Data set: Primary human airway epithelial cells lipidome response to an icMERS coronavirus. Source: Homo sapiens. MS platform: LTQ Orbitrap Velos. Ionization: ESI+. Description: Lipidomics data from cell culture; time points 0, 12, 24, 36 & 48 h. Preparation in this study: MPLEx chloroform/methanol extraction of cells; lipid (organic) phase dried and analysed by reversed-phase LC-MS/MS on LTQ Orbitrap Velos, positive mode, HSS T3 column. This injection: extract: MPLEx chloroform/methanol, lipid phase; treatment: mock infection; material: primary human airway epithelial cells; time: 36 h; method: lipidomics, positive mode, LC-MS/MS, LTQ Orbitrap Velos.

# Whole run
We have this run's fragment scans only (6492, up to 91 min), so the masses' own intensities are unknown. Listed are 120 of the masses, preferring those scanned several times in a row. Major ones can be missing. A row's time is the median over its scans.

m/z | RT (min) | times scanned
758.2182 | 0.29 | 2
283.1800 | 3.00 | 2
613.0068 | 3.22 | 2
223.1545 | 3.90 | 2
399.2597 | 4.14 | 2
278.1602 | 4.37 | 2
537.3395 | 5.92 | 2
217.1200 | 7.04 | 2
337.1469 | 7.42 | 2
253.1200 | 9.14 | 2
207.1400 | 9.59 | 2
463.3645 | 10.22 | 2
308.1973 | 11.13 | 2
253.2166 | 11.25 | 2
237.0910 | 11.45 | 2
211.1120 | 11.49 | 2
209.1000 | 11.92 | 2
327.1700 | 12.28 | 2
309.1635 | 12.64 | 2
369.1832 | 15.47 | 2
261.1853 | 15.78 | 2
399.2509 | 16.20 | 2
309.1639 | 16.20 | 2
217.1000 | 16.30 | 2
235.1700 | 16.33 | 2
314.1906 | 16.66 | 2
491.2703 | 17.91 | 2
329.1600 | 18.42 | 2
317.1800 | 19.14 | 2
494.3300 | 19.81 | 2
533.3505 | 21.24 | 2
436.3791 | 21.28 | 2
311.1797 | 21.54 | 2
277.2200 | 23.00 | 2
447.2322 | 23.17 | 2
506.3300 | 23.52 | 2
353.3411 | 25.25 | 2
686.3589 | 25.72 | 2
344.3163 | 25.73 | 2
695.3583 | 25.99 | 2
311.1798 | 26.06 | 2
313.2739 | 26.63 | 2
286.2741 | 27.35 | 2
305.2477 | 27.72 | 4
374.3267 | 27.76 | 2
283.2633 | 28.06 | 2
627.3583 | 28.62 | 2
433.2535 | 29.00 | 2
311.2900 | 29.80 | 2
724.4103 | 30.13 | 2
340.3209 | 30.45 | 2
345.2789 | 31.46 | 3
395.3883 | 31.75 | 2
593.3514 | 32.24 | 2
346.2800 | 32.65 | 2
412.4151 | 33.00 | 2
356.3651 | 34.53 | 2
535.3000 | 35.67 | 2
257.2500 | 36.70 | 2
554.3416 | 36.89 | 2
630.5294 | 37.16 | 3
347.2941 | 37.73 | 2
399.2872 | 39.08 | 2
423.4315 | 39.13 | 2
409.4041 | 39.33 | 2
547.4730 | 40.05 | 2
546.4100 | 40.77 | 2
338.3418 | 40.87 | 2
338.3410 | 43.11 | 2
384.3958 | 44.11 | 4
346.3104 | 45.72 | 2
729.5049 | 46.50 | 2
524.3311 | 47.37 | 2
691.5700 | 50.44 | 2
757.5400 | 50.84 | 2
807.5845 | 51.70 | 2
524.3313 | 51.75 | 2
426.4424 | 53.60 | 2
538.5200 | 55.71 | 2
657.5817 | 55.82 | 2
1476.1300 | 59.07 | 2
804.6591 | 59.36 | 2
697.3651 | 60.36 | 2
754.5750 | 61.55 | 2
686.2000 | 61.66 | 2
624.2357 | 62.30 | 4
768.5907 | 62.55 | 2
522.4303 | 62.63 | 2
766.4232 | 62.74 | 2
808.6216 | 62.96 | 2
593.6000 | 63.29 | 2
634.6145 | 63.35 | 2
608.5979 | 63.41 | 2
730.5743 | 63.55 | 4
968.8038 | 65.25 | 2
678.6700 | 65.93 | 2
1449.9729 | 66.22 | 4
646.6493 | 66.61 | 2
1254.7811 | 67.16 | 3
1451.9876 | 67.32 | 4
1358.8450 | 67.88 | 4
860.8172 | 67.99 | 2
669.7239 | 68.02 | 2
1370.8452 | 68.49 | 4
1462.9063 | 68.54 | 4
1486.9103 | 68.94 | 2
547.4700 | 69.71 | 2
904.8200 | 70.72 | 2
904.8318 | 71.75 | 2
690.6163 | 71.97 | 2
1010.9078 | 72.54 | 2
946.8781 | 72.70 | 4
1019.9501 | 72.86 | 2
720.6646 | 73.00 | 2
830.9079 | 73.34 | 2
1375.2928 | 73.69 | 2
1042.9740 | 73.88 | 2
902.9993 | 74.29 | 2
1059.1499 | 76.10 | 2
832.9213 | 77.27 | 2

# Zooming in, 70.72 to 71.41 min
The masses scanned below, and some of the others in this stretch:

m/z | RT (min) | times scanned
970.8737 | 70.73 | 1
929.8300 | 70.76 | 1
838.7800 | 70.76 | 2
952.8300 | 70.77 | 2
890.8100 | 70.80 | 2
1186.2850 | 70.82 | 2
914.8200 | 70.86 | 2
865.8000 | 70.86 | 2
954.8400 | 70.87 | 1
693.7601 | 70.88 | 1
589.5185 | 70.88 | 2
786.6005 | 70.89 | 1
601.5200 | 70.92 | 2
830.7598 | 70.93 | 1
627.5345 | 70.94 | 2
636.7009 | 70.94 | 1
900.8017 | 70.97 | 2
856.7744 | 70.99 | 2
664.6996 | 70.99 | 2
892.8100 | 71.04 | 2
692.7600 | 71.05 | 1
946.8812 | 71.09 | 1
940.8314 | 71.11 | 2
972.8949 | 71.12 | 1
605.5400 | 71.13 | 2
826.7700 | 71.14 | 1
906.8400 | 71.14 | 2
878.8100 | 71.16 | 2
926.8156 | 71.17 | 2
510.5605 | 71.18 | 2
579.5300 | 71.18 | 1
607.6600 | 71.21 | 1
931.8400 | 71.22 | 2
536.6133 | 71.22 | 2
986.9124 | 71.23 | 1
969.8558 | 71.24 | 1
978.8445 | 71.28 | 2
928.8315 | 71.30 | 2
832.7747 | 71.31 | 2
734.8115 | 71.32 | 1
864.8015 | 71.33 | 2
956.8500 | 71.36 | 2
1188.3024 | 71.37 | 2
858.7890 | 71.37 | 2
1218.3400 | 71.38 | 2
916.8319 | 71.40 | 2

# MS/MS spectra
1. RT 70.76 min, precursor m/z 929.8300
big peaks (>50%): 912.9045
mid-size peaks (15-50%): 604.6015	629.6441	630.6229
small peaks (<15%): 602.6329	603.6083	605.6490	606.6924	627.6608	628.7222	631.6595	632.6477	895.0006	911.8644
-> Ion formula probably C58H109N2O6+. This ion alone may not settle the call.

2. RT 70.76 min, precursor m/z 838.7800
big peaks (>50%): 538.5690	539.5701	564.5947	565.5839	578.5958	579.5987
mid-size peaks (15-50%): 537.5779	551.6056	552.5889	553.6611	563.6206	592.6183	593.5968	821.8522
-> Ion formula probably C52H102NO6+. What was isolated is the M+2 isotope of that ion.

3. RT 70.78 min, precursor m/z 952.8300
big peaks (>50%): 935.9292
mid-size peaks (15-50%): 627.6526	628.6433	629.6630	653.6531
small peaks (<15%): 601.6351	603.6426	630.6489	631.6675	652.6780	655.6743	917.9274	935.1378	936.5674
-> Ion formula probably C61H110NO6+.

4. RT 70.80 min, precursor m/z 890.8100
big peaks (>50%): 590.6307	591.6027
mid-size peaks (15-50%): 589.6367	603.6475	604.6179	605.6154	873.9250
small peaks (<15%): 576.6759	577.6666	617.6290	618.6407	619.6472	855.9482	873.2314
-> Ion formula probably C56H106NO6+. What was isolated is the M+2 isotope of that ion.

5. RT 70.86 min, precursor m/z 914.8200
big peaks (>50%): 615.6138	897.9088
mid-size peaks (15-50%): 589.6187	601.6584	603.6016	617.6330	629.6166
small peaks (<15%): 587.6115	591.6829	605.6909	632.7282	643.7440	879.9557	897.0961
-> Ion formula probably C58H108NO6+. This scan alone may not settle the call.

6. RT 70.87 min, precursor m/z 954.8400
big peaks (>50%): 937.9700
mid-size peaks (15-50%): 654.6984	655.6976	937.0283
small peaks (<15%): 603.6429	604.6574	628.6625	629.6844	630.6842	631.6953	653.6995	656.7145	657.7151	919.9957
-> Ion formula probably C61H110NO6+. What was isolated is the M+2 isotope of that ion.

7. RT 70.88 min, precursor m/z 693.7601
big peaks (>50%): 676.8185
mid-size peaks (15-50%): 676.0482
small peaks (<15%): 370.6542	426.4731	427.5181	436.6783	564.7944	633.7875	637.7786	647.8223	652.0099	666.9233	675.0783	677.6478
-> Reads as inorganic or metal-containing ion. Confidence 0.65.

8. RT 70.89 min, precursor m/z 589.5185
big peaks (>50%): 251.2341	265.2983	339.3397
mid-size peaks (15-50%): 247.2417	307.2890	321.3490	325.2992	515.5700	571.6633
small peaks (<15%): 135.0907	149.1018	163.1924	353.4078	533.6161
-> Ion formula probably C38H69O4+. This scan alone may not settle the call.

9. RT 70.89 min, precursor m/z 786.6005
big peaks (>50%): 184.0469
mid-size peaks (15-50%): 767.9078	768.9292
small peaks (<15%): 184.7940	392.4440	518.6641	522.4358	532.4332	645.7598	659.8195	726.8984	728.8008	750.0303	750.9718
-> Ion formula probably C44H85NO8P+.

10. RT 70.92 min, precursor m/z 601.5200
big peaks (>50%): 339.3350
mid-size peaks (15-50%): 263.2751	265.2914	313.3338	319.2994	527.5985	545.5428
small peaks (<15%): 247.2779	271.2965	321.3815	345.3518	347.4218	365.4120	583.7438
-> Ion formula probably C39H69O4+. This scan alone may not settle the call.

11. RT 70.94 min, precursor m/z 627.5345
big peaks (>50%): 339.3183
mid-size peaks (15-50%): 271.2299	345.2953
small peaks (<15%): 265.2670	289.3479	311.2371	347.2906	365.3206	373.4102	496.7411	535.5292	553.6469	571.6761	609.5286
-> The ion is C41H71O4+. This scan alone may not settle the call. Much of the strong signal is not assigned to this ion.

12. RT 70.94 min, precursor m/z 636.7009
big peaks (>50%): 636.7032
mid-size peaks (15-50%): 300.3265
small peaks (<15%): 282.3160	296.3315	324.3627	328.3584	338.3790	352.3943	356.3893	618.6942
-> Ion formula probably C43H90NO+. Confidence 0.66.
Peak formulas, by exact mass:
- 636.7032 precursor
- 618.6942 C43H88N+ loss of H2O
- 356.3893 C23H50NO+
- 352.3943 C24H50N+
- 338.3790 C23H48N+
- 328.3584 C21H46NO+
- 324.3627 C22H46N+
- 300.3265 C19H42NO+
- 296.3315 C20H42N+
- 282.3160 C19H40N+

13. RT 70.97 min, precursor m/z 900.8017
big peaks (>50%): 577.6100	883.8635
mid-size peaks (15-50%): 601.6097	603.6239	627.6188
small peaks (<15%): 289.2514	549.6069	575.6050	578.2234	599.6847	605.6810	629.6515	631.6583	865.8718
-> Ion formula probably C57H106NO6+.

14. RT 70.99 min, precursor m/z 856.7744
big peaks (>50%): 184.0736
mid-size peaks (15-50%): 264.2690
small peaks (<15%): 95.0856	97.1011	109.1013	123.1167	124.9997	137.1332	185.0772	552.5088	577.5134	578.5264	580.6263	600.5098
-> Small ions: 109.1013 C8H13+, 95.0856 C7H11+.

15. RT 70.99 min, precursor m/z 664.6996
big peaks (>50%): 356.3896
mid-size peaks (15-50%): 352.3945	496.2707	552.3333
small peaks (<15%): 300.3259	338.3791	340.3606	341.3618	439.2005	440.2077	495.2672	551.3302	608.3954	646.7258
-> Tentative formulas, best first: C44H90NO2+ 0.29.

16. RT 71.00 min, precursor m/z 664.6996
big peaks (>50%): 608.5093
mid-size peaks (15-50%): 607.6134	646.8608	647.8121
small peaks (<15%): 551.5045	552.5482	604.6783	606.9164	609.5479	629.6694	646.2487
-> Reads as inorganic or metal-containing ion. Confidence 0.65.

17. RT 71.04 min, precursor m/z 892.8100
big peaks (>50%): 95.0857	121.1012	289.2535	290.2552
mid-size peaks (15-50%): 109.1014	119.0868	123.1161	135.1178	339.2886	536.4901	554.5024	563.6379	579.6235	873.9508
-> Small ions: 121.1012 C9H13+, 109.1014 C8H13+, 95.0857 C7H11+.

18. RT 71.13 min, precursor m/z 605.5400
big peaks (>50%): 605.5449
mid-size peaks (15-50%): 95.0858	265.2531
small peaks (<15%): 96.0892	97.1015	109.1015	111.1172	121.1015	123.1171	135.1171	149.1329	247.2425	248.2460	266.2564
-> Tentative formulas, best first: C41H69N2O+ 0.38. Small ions: 149.1329 C11H17+, 135.1171 C10H15+, 123.1171 C9H15+, 121.1015 C9H13+, 111.1172 C8H15+, 109.1015 C8H13+, 97.1015 C7H13+, 95.0858 C7H11+.

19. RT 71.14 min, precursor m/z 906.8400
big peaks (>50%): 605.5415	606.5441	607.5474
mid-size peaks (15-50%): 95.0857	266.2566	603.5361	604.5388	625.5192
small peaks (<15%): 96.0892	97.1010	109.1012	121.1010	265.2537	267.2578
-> Small ions: 121.1010 C9H13+, 109.1012 C8H13+, 97.1010 C7H13+, 95.0857 C7H11+.

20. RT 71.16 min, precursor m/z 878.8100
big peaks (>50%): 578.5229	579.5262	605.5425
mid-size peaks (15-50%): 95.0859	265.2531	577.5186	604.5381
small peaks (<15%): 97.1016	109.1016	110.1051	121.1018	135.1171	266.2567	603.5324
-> Ion formula probably C55H106NO6+. What was isolated is the M+2 isotope of that ion.

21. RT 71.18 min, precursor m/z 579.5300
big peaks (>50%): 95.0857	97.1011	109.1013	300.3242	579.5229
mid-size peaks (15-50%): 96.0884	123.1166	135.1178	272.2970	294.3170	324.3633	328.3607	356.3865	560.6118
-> Small ions: 135.1178 C10H15+, 123.1166 C9H15+, 109.1013 C8H13+, 97.1011 C7H13+, 95.0857 C7H11+.

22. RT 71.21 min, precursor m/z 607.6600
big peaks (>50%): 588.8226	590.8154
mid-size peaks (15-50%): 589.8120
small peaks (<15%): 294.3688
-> Reads as inorganic or metal-containing ion. Confidence 0.65.

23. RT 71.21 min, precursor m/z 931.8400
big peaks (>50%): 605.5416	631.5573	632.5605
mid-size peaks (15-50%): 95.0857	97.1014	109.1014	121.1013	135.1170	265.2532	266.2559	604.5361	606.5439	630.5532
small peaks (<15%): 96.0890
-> Formula C58H107NO6 ([M+NH4]+), rings plus double bonds: 6. No structure assigned.
Peak formulas, by exact mass:
- 632.5605 C40H74NO4+
- 631.5573 C40H73NO4+•
- 606.5439 C38H72NO4+
- 605.5416 C38H71NO4+•
- 265.2532 C18H33O+
- 135.1170 C10H15+
- 121.1013 C9H13+
- 109.1014 C8H13+
- 97.1014 C7H13+
- 95.0857 C7H11+

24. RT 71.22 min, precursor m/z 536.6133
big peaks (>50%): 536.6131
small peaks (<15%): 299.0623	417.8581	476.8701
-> Ion formula probably C37H78N+. This scan alone may not settle the call.

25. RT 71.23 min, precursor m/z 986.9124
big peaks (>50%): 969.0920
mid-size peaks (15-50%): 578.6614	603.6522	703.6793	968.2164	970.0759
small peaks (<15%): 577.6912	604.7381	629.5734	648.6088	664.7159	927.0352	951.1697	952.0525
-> Ion formula probably C63H120NO6+.

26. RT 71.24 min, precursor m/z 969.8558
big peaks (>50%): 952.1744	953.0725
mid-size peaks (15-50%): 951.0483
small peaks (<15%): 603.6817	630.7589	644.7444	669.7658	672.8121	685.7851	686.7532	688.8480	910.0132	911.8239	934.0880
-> Ion formula probably C61H113N2O6+. This ion alone may not settle the call. Much of the strong signal is not assigned to this ion.

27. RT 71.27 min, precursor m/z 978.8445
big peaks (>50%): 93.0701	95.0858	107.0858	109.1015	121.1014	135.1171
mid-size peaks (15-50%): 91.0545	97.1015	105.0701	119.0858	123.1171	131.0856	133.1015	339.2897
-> Ion formula probably C63H112NO6+. Confidence 0.65. Class: Glycerolipids.
Peak formulas, by exact mass:
- 339.2897 C21H39O3+
- 135.1171 C10H15+
- 133.1015 C10H13+
- 131.0856 C10H11+
- 123.1171 C9H15+
- 121.1014 C9H13+
- 119.0858 C9H11+
- 109.1015 C8H13+
- 107.0858 C8H11+
- 105.0701 C8H9+
- 97.1015 C7H13+
- 95.0858 C7H11+
- 93.0701 C7H9+
- 91.0545 C7H7+

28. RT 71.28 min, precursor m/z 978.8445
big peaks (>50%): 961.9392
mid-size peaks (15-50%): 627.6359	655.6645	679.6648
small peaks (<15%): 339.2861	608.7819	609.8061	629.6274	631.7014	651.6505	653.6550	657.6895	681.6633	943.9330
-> Ion formula probably C63H112NO6+. This scan alone may not settle the call. Much of the strong signal is not assigned to this ion.

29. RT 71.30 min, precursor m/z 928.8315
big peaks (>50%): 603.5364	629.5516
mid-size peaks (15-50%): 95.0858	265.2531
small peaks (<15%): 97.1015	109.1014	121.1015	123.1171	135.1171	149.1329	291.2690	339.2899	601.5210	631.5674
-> triacylglycerol; TG 56:4; C59H106O6; [M+NH4]+.
Peak formulas, by exact mass:
- 631.5674 C41H75O4+
- 629.5516 C41H73O4+
- 603.5364 C39H71O4+
- 601.5210 C39H69O4+
- 339.2899 C21H39O3+
- 291.2690 C20H35O+
- 265.2531 C18H33O+
- 149.1329 C11H17+
- 135.1171 C10H15+
- 123.1171 C9H15+
- 121.1015 C9H13+
- 109.1014 C8H13+
- 97.1015 C7H13+
- 95.0858 C7H11+

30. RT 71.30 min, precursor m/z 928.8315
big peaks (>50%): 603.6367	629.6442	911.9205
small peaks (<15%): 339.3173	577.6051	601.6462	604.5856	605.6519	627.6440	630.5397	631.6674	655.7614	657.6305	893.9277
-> The ion is C59H110NO6+. This scan alone may not settle the call.

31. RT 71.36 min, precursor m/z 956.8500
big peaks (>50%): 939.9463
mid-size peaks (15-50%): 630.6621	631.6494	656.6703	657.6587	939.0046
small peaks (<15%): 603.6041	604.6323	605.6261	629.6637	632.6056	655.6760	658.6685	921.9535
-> Ion formula probably C61H112NO6+. What was isolated is the M+2 isotope of that ion.

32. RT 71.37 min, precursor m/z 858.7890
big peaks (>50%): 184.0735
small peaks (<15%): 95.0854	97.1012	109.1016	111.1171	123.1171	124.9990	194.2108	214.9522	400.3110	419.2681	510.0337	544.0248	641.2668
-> Small ions: 123.1171 C9H15+, 111.1171 C8H15+, 109.1016 C8H13+, 97.1012 C7H13+, 95.0854 C7H11+.

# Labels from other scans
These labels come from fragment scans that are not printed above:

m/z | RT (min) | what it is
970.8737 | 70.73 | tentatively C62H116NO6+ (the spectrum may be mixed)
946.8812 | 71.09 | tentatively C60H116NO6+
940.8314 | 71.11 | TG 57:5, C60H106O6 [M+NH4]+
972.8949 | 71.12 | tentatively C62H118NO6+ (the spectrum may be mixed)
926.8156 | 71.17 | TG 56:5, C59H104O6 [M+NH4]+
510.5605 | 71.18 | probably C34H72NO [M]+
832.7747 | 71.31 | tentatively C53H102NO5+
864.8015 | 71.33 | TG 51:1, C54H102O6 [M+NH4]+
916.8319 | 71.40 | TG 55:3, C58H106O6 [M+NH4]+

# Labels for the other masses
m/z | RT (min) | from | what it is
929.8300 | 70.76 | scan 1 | tentatively C58H109N2O6+
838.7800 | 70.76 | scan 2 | perhaps an isotope peak of C52H102NO6+
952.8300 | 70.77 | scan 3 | tentatively C61H110NO6+
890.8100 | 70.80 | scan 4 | perhaps an isotope peak of C56H106NO6+
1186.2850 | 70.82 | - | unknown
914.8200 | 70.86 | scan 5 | tentatively C58H108NO6+
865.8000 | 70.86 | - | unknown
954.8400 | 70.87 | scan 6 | perhaps an isotope peak of C61H110NO6+
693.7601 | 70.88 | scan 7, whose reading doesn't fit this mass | unknown
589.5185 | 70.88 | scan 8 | tentatively C38H69O4+
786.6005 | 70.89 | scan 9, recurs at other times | tentatively C44H85NO8P+ (perhaps background, or a peak's tail)
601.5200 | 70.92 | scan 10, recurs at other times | tentatively C39H69O4+ (perhaps background, or a peak's tail)
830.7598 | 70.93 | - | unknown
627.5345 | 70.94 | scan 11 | probably C41H71O4+ (the spectrum may be mixed)
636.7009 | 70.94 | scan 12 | tentatively C43H90NO+
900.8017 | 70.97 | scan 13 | tentatively C57H106NO6+
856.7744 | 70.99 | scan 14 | unknown
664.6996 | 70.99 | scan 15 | unknown
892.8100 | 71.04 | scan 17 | unknown
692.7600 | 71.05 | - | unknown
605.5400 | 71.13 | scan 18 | unknown
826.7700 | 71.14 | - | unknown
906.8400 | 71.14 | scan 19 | unknown
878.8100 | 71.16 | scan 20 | perhaps an isotope peak of C55H106NO6+
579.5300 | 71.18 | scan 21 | unknown
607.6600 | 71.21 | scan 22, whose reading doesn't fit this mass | unknown
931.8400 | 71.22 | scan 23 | probably C58H107NO6 [M+NH4]+
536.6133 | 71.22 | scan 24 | tentatively C37H78N+
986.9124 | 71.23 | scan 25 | tentatively C63H120NO6+
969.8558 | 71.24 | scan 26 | tentatively C61H113N2O6+ (the spectrum may be mixed)
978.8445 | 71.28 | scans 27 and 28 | tentatively C63H112NO6+
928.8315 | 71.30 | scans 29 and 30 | TG 56:4, C59H106O6 [M+NH4]+
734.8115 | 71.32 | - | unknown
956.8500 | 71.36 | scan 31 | perhaps an isotope peak of C61H112NO6+
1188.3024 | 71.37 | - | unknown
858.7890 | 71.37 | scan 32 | unknown
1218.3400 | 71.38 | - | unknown